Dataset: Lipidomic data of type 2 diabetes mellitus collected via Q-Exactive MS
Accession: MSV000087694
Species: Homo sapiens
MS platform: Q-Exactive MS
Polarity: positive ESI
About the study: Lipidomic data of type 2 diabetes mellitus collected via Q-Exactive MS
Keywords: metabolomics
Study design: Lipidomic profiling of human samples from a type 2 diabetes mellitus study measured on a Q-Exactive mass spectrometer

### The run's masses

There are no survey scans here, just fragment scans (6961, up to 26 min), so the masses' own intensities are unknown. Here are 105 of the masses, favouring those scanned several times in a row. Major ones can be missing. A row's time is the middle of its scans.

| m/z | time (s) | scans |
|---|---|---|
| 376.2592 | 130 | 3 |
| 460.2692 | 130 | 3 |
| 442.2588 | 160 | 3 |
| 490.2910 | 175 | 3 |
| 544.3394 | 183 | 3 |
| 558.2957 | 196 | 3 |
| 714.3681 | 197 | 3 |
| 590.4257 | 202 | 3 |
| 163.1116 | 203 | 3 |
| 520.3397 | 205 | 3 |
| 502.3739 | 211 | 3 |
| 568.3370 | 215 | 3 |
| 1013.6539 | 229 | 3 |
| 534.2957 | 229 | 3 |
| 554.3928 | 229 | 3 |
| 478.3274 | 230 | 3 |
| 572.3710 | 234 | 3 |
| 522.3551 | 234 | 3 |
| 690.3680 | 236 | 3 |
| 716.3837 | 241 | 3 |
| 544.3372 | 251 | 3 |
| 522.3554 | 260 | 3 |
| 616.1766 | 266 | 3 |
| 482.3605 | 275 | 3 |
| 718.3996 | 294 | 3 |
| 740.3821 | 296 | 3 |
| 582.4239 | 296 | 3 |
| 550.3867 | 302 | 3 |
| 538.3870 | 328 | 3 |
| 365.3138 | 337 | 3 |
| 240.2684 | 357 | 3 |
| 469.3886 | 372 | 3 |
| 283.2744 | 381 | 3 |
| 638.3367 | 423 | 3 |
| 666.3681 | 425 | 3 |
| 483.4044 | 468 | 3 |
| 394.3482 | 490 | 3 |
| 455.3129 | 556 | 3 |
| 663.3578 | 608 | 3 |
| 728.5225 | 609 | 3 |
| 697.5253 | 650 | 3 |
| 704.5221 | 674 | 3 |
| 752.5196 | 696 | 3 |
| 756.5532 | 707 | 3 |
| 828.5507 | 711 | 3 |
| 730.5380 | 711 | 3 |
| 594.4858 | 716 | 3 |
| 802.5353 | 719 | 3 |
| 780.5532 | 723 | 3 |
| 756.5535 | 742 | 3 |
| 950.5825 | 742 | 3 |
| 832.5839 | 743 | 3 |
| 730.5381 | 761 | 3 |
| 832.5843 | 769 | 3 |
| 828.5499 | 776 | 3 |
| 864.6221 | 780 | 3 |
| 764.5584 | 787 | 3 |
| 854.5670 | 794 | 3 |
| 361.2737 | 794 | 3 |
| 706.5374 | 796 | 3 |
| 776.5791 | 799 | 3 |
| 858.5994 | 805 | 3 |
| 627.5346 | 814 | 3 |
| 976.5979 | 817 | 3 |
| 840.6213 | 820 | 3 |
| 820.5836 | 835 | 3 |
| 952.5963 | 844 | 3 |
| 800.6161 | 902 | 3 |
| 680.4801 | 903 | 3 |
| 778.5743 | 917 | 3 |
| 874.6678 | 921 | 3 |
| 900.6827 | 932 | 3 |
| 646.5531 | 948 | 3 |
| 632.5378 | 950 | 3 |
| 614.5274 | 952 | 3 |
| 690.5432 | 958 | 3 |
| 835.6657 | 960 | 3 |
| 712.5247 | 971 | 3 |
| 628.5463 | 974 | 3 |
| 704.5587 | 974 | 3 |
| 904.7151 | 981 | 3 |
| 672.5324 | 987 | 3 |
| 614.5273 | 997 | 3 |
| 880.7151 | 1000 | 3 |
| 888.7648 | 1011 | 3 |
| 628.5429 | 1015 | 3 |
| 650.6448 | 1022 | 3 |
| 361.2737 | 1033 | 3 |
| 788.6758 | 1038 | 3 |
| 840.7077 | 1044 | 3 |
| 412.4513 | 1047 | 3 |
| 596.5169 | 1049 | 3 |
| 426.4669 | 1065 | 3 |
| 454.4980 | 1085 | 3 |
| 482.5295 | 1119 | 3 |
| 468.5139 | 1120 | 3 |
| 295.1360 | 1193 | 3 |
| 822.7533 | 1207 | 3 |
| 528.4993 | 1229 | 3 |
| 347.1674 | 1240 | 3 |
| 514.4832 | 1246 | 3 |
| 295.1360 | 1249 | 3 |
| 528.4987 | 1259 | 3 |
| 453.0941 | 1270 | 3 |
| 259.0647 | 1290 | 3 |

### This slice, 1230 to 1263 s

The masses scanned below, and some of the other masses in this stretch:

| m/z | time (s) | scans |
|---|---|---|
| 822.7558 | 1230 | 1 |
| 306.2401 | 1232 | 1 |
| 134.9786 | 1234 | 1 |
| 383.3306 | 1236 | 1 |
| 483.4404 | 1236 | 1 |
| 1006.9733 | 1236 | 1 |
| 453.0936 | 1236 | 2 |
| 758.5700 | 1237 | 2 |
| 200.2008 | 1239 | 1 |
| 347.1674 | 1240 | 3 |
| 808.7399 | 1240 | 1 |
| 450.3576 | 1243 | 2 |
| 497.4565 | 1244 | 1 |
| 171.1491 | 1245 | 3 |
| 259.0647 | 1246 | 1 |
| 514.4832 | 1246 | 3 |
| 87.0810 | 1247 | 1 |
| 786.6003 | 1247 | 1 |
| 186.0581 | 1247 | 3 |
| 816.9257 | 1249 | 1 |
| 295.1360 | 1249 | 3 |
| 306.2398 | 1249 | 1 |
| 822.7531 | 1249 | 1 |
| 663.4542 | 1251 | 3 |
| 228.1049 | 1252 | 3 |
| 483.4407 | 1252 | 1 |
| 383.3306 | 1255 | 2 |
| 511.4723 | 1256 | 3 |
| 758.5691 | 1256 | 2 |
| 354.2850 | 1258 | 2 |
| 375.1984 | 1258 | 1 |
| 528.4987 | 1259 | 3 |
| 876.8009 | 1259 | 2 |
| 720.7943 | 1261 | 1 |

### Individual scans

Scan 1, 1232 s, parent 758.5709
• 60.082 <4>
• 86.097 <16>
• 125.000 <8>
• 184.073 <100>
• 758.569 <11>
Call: Lipid: PC 34:2 (C42H80NO8P, [M+H]+).
Peak formulas, by exact mass:
  m/z 60.082 C3H10N+
  m/z 86.097 C5H12N+
  m/z 125.000 C2H6O4P+
  m/z 184.073 C5H15NO4P+
  m/z 758.569 C42H81NO8P+ precursor

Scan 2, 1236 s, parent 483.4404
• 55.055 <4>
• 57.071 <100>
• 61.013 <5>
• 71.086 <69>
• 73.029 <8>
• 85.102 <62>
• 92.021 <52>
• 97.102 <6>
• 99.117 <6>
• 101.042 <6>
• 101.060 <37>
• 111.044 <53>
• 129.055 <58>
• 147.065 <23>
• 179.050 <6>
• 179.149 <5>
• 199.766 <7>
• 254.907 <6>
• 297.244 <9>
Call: C30H59O4+; most likely C30H58O4 as [M+H]+. No structure assigned. Estimated probability 0.96.
Possible structures for C30H58O4 [M+H]+ (probability):
  bis(10-methylundecyl) hexanedioate, CC(C)CCCCCCCCCOC(=O)CCCCC(=O)OCCCCCCCCCC(C)C: 0.24
  didodecyl hexanedioate, CCCCCCCCCCCCOC(=O)CCCCC(=O)OCCCCCCCCCCCC: 0.09
  bis(2-ethyldecyl) hexanedioate, CCCCCCCCC(CC)COC(=O)CCCCC(=O)OCC(CC)CCCCCCCC: 0.05
  bis(2-butyloctyl) hexanedioate, CCCCCCC(CCCC)COC(=O)CCCCC(=O)OCC(CCCC)CCCCCC: 0.04
  none of these: 0.58
Peak formulas, by exact mass:
  m/z 55.055 C4H7+
  m/z 57.071 C4H9+
  m/z 71.086 C5H11+
  m/z 73.029 C3H5O2+
  m/z 85.102 C6H13+
  m/z 97.102 C7H13+
  m/z 99.117 C7H15+
  m/z 101.060 C5H9O2+
  m/z 111.044 C6H7O2+
  m/z 129.055 C6H9O3+
  m/z 147.065 C6H11O4+
  m/z 297.244 C18H33O3+

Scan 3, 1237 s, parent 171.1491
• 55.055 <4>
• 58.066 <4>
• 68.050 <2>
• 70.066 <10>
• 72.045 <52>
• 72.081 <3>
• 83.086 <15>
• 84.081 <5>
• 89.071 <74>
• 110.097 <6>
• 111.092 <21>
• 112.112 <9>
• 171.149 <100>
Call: C9H19N2O+; most likely C9H18N2O as [M+H]+. No structure assigned. Estimated probability 0.92.
Possible structures for C9H18N2O [M+H]+ (probability):
  3-Cyclohexyl-1,1-dimethylurea, CN(C)C(=O)NC1CCCCC1: 0.28
  none of these: 0.72
Peak formulas, by exact mass:
  m/z 55.055 C4H7+
  m/z 58.066 C3H8N+
  m/z 70.066 C4H8N+
  m/z 72.045 C3H6NO+ (C6H13N lost)
  m/z 83.086 C6H11+ (C3H8N2O lost)
  m/z 84.081 C5H10N+ (C4H9NO lost)
  m/z 89.071 C3H9N2O+ (C6H10 lost)
  m/z 110.097 C7H12N+ (C2H7NO lost)
  m/z 111.092 C6H11N2+ (C3H8O lost)
  m/z 112.112 C7H14N+ (C2H5NO lost)
  m/z 171.149 C9H19N2O+ precursor

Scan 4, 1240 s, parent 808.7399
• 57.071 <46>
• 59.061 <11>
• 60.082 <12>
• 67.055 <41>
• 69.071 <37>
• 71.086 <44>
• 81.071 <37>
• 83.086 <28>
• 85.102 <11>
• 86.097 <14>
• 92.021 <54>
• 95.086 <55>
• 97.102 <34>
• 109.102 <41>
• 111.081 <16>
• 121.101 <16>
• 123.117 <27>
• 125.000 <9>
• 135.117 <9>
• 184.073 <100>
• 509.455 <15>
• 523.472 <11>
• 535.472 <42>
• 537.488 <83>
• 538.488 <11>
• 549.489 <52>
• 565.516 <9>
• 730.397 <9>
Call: The ion is best explained as C50H98NO6+.
Peak formulas, by exact mass:
  m/z 57.071 C4H9+
  m/z 60.082 C3H10N+
  m/z 67.055 C5H7+
  m/z 69.071 C5H9+
  m/z 71.086 C5H11+
  m/z 81.071 C6H9+
  m/z 83.086 C6H11+
  m/z 85.102 C6H13+
  m/z 86.097 C5H12N+
  m/z 95.086 C7H11+
  m/z 97.102 C7H13+
  m/z 109.102 C8H13+
  m/z 111.081 C7H11O+
  m/z 121.101 C9H13+
  m/z 123.117 C9H15+
  m/z 135.117 C10H15+
  m/z 523.472 C33H63O4+
  m/z 535.472 C34H63O4+
  m/z 537.488 C34H65O4+
  m/z 549.489 C35H65O4+

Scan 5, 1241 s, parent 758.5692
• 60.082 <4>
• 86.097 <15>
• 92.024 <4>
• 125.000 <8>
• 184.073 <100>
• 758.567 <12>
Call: phosphatidylcholine; PC 34:2; C42H80NO8P; [M+H]+.
Peak formulas, by exact mass:
  m/z 60.082 C3H10N+
  m/z 86.097 C5H12N+
  m/z 125.000 C2H6O4P+
  m/z 184.073 C5H15NO4P+
  m/z 758.567 C42H81NO8P+ precursor

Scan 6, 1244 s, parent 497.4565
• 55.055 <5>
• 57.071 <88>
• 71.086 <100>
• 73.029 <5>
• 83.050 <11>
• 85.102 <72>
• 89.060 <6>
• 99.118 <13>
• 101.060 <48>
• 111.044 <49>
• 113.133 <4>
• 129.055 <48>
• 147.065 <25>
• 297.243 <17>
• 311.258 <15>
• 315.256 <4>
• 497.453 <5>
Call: The ion is C31H61O4+. Estimated probability 0.99.
Peak formulas, by exact mass:
  m/z 55.055 C4H7+
  m/z 57.071 C4H9+
  m/z 71.086 C5H11+
  m/z 73.029 C3H5O2+
  m/z 83.050 C5H7O+
  m/z 85.102 C6H13+
  m/z 99.118 C7H15+
  m/z 101.060 C5H9O2+
  m/z 111.044 C6H7O2+
  m/z 113.133 C8H17+
  m/z 129.055 C6H9O3+
  m/z 147.065 C6H11O4+
  m/z 297.243 C18H33O3+
  m/z 311.258 C19H35O3+
  m/z 497.453 C31H61O4+ precursor

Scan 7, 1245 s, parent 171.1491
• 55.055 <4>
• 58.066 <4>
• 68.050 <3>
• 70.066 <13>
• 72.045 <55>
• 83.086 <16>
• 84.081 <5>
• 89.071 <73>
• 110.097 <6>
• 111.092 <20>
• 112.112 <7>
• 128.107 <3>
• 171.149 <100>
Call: C9H19N2O+; most likely C9H18N2O as [M+H]+. No structure assigned. Estimated probability 0.91.
Possible structures for C9H18N2O [M+H]+ (probability):
  3-Cyclohexyl-1,1-dimethylurea, CN(C)C(=O)NC1CCCCC1: 0.28
  none of these: 0.72
Peak formulas, by exact mass:
  m/z 55.055 C4H7+
  m/z 58.066 C3H8N+
  m/z 68.050 C4H6N+
  m/z 70.066 C4H8N+
  m/z 72.045 C3H6NO+ (C6H13N lost)
  m/z 83.086 C6H11+ (C3H8N2O lost)
  m/z 84.081 C5H10N+ (C4H9NO lost)
  m/z 89.071 C3H9N2O+ (C6H10 lost)
  m/z 110.097 C7H12N+ (C2H7NO lost)
  m/z 111.092 C6H11N2+ (C3H8O lost)
  m/z 112.112 C7H14N+ (C2H5NO lost)
  m/z 128.107 C7H14NO+ (C2H5N lost)
  m/z 171.149 C9H19N2O+ precursor

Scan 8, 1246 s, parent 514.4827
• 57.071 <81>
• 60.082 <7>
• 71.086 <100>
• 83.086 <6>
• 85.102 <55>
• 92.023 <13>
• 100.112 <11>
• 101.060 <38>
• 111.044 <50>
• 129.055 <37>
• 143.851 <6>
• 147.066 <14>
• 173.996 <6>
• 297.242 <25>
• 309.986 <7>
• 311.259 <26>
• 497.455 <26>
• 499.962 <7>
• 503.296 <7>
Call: C31H64NO4+; most likely C31H60O4 as [M+NH4]+. No structure assigned. Estimated probability 0.97. Likely class: Fatty Acyls.
Possible structures for C31H60O4 [M+NH4]+ (probability):
  1-O-dodecyl 6-O-tridecyl hexanedioate, CCCCCCCCCCCCCOC(=O)CCCCC(=O)OCCCCCCCCCCCC: 0.11
  CC(C)CCCCCCCCCCOC(=O)CCCCC(=O)OCCCCCCCCCC(C)C (in silico): 0.04
  none of these: 0.85
Peak formulas, by exact mass:
  m/z 57.071 C4H9+
  m/z 71.086 C5H11+
  m/z 83.086 C6H11+
  m/z 85.102 C6H13+
  m/z 101.060 C5H9O2+
  m/z 111.044 C6H7O2+
  m/z 129.055 C6H9O3+
  m/z 147.066 C6H11O4+

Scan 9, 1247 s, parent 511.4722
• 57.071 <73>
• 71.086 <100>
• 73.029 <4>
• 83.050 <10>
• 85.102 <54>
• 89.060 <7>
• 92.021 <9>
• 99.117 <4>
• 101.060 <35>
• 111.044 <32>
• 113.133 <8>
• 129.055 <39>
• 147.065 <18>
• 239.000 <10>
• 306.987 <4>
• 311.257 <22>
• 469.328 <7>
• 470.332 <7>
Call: The ion is C32H63O4+. Estimated probability 0.99. Likely class: Fatty Acyls.
Peak formulas, by exact mass:
  m/z 57.071 C4H9+
  m/z 71.086 C5H11+
  m/z 73.029 C3H5O2+
  m/z 83.050 C5H7O+
  m/z 85.102 C6H13+
  m/z 101.060 C5H9O2+
  m/z 111.044 C6H7O2+
  m/z 113.133 C8H17+
  m/z 129.055 C6H9O3+
  m/z 147.065 C6H11O4+

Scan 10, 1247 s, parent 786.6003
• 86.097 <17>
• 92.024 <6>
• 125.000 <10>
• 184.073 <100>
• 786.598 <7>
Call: Level 3: PC 36:2 | C44H84NO8P | [M+H]+. Sum composition; the individual chains are not resolved.
Peak formulas, by exact mass:
  m/z 86.097 C5H12N+
  m/z 125.000 C2H6O4P+
  m/z 184.073 C5H15NO4P+
  m/z 786.598 C44H85NO8P+ precursor

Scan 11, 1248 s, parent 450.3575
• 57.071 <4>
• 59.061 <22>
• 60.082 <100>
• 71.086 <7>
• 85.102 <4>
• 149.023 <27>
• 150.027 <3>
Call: The ion is C27H48NO4+. Another ion of the same compound would help confirm this. Estimated probability 0.93.
Peak formulas, by exact mass:
  m/z 71.086 C5H11+
  m/z 149.023 C8H5O3+

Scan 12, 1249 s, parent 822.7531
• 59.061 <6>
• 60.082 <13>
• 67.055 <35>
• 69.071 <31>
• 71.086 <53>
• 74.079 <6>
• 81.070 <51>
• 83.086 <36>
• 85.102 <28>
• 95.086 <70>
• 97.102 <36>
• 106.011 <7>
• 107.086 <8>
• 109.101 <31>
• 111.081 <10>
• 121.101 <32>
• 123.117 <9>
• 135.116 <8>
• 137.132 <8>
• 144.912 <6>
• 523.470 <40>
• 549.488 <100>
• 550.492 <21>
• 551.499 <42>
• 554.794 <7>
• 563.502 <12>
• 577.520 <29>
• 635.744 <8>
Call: Ion formula probably C51H100NO6+.
Peak formulas, by exact mass:
  m/z 67.055 C5H7+
  m/z 69.071 C5H9+
  m/z 71.086 C5H11+
  m/z 81.070 C6H9+
  m/z 83.086 C6H11+
  m/z 85.102 C6H13+
  m/z 95.086 C7H11+
  m/z 97.102 C7H13+
  m/z 107.086 C8H11+
  m/z 109.101 C8H13+
  m/z 111.081 C7H11O+
  m/z 121.101 C9H13+
  m/z 123.117 C9H15+
  m/z 137.132 C10H17+
  m/z 549.488 C35H65O4+
  m/z 577.520 C37H69O4+

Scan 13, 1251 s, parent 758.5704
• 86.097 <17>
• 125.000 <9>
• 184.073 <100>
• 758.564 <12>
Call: PC 34:2, C42H80NO8P, [M+H]+; phosphatidylcholine by its class-specific fragments.
Peak formulas, by exact mass:
  m/z 86.097 C5H12N+
  m/z 125.000 C2H6O4P+
  m/z 184.073 C5H15NO4P+
  m/z 758.564 C42H81NO8P+ precursor

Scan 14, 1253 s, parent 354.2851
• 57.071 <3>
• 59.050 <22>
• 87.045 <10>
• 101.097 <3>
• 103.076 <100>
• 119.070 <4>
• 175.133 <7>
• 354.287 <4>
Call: C17H40NO6+; most likely C17H36O6 as [M+NH4]+. No structure assigned. Estimated probability 0.95. Likely class: Organooxygen compounds.
Possible structures for C17H36O6 [M+NH4]+ (probability):
  CCCCOCCOCCOCOCCOCCOCCCC: 0.42
  none of these: 0.58
Peak formulas, by exact mass:
  m/z 59.050 C3H7O+
  m/z 87.045 C4H7O2+
  m/z 103.076 C5H11O2+
  m/z 175.133 C9H19O3+
  m/z 354.287 C17H40NO6+ precursor

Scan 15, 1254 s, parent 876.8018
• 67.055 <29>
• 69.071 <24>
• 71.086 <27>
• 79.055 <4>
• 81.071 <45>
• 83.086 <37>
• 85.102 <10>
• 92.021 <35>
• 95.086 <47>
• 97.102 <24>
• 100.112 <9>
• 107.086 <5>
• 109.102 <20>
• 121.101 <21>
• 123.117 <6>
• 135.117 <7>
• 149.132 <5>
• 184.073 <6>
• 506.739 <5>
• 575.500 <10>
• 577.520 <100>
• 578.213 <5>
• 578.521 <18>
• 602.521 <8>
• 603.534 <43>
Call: triacylglycerol; TG 52:2; C55H102O6; [M+NH4]+.
Peak formulas, by exact mass:
  m/z 67.055 C5H7+
  m/z 69.071 C5H9+
  m/z 71.086 C5H11+
  m/z 81.071 C6H9+
  m/z 83.086 C6H11+
  m/z 85.102 C6H13+
  m/z 95.086 C7H11+
  m/z 97.102 C7H13+
  m/z 100.112 C6H14N+
  m/z 107.086 C8H11+
  m/z 109.102 C8H13+
  m/z 121.101 C9H13+
  m/z 123.117 C9H15+
  m/z 135.117 C10H15+
  m/z 149.132 C11H17+
  m/z 577.520 C37H69O4+

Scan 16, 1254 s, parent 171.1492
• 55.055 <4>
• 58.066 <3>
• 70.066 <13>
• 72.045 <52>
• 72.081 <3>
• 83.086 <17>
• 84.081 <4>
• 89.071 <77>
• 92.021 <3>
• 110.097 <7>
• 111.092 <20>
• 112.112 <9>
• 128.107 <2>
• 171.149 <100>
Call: C9H19N2O+; most likely C9H18N2O as [M+H]+. No structure assigned. Estimated probability 0.92.
Possible structures for C9H18N2O [M+H]+ (probability):
  3-Cyclohexyl-1,1-dimethylurea, CN(C)C(=O)NC1CCCCC1: 0.28
  none of these: 0.72
Peak formulas, by exact mass:
  m/z 55.055 C4H7+
  m/z 58.066 C3H8N+
  m/z 70.066 C4H8N+
  m/z 72.045 C3H6NO+ (C6H13N lost)
  m/z 83.086 C6H11+ (C3H8N2O lost)
  m/z 84.081 C5H10N+ (C4H9NO lost)
  m/z 89.071 C3H9N2O+ (C6H10 lost)
  m/z 110.097 C7H12N+ (C2H7NO lost)
  m/z 111.092 C6H11N2+ (C3H8O lost)
  m/z 112.112 C7H14N+ (C2H5NO lost)
  m/z 171.149 C9H19N2O+ precursor

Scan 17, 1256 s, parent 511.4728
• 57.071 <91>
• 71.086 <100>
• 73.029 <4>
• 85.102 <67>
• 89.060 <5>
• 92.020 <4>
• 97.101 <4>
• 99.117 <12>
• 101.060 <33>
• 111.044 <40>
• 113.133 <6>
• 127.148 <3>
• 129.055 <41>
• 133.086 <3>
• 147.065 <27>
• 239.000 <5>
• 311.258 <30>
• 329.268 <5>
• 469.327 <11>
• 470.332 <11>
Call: The ion is C32H63O4+. Estimated probability 0.99.
Peak formulas, by exact mass:
  m/z 57.071 C4H9+
  m/z 71.086 C5H11+
  m/z 85.102 C6H13+
  m/z 99.117 C7H15+
  m/z 101.060 C5H9O2+
  m/z 111.044 C6H7O2+
  m/z 113.133 C8H17+
  m/z 129.055 C6H9O3+
  m/z 147.065 C6H11O4+
  m/z 311.258 C19H35O3+

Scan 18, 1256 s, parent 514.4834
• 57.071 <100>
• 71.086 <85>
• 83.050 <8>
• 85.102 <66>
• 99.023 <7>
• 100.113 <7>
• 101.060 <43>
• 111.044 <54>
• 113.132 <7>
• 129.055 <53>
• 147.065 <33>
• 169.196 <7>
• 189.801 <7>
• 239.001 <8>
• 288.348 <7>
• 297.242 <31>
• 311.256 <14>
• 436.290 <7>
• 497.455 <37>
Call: C31H64NO4+; most likely C31H60O4 as [M+NH4]+. No structure assigned. Estimated probability 0.98.
Possible structures for C31H60O4 [M+NH4]+ (probability):
  1-O-dodecyl 6-O-tridecyl hexanedioate, CCCCCCCCCCCCCOC(=O)CCCCC(=O)OCCCCCCCCCCCC: 0.11
  CC(C)CCCCCCCCCCOC(=O)CCCCC(=O)OCCCCCCCCCC(C)C (in silico): 0.04
  none of these: 0.85
Peak formulas, by exact mass:
  m/z 57.071 C4H9+
  m/z 71.086 C5H11+
  m/z 83.050 C5H7O+
  m/z 85.102 C6H13+
  m/z 101.060 C5H9O2+
  m/z 111.044 C6H7O2+
  m/z 113.132 C8H17+
  m/z 129.055 C6H9O3+
  m/z 147.065 C6H11O4+
  m/z 169.196 C12H25+

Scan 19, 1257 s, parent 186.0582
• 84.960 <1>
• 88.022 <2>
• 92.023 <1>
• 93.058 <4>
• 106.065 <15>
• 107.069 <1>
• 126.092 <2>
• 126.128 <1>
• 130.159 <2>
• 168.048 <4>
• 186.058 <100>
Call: Ion formula probably C8H12NO2S+. Estimated probability 0.62.
Peak formulas, by exact mass:
  m/z 88.022 C3H6NS+ (C5H6O2 lost)
  m/z 93.058 C6H7N+•
  m/z 106.065 C7H8N+ (CH4O2S lost)
  m/z 126.092 C7H12NO+ (COS lost)
  m/z 168.048 C8H10NOS+ (H2O lost)
  m/z 186.058 C8H12NO2S+ precursor

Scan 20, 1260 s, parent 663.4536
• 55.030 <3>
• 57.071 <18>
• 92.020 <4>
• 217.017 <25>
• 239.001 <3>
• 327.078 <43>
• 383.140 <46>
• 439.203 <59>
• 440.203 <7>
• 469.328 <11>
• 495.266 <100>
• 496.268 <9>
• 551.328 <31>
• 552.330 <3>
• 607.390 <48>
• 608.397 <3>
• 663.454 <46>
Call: Likely Tris(2,4-di-tert-butylphenyl)phosphate, CC(C)(C)c1ccc(OP(=O)(Oc2ccc(C(C)(C)C)cc2C(C)(C)C)Oc2ccc(C(C)(C)C)cc2C(C)(C)C)c(C(C)(C)C)c1 or a close isomer (C42H63O4P, [M+H]+).

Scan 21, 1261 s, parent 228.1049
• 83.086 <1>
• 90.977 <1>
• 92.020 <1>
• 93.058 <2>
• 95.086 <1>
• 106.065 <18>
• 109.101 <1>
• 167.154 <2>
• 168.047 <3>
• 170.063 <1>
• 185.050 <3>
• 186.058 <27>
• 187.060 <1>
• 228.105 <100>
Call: Ion formula probably C11H18NO2S+. This spectrum alone may not be enough to confirm it. Estimated probability 0.79.
Peak formulas, by exact mass:
  m/z 95.086 C7H11+
  m/z 106.065 C7H8N+
  m/z 109.101 C8H13+
  m/z 168.047 C8H10NOS+ (C3H8O lost)
  m/z 185.050 C8H11NO2S+•
  m/z 186.058 C8H12NO2S+ (C3H6 lost)
  m/z 228.105 C11H18NO2S+ precursor

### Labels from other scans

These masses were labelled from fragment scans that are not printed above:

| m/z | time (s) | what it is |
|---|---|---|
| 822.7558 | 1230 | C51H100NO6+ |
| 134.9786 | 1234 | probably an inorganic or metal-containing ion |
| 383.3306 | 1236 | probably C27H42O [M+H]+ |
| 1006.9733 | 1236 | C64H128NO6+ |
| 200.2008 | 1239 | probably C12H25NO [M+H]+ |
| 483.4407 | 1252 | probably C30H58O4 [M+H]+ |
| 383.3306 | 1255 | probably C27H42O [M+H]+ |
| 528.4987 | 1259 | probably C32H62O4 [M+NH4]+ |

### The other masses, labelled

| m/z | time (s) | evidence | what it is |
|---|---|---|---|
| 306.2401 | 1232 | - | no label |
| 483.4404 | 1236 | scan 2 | probably C30H58O4 [M+H]+ |
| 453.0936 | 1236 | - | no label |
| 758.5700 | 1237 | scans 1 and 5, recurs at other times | PC 34:2, C42H80NO8P [M+H]+ (perhaps background, or a peak's tail) |
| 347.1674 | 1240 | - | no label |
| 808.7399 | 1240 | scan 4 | C50H98NO6+ |
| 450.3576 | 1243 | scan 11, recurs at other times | probably C27H48NO4+ (perhaps background, or a peak's tail) |
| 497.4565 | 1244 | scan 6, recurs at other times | C31H61O4+ (perhaps background, or a peak's tail) |
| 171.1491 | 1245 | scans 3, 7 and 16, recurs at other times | probably C9H18N2O [M+H]+ (perhaps background, or a peak's tail) |
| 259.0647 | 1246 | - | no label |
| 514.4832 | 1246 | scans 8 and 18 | probably C31H60O4 [M+NH4]+ |
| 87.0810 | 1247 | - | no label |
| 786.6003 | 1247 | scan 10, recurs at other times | PC 36:2, C44H84NO8P [M+H]+ (perhaps background, or a peak's tail) |
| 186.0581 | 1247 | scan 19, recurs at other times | tentatively C8H12NO2S+ (perhaps background, or a peak's tail) |
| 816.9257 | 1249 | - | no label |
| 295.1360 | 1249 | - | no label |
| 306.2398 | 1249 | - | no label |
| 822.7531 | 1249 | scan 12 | tentatively C51H100NO6+ |
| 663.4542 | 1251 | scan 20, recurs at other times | likely Tris(2,4-di-tert-butylphenyl)phosphate or an isomer, C42H63O4P [M+H]+, usually a lab contaminant (perhaps background, or a peak's tail) |
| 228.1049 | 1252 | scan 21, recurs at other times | tentatively C11H18NO2S+ (perhaps background, or a peak's tail) |
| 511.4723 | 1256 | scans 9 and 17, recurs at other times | C32H63O4+ (perhaps background, or a peak's tail) |
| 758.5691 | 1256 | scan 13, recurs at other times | PC 34:2, C42H80NO8P [M+H]+ (perhaps background, or a peak's tail) |
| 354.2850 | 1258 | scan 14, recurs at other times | probably C17H36O6 [M+NH4]+ (perhaps background, or a peak's tail) |
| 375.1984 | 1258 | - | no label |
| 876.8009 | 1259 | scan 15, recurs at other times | TG 52:2, C55H102O6 [M+NH4]+ (perhaps background, or a peak's tail) |
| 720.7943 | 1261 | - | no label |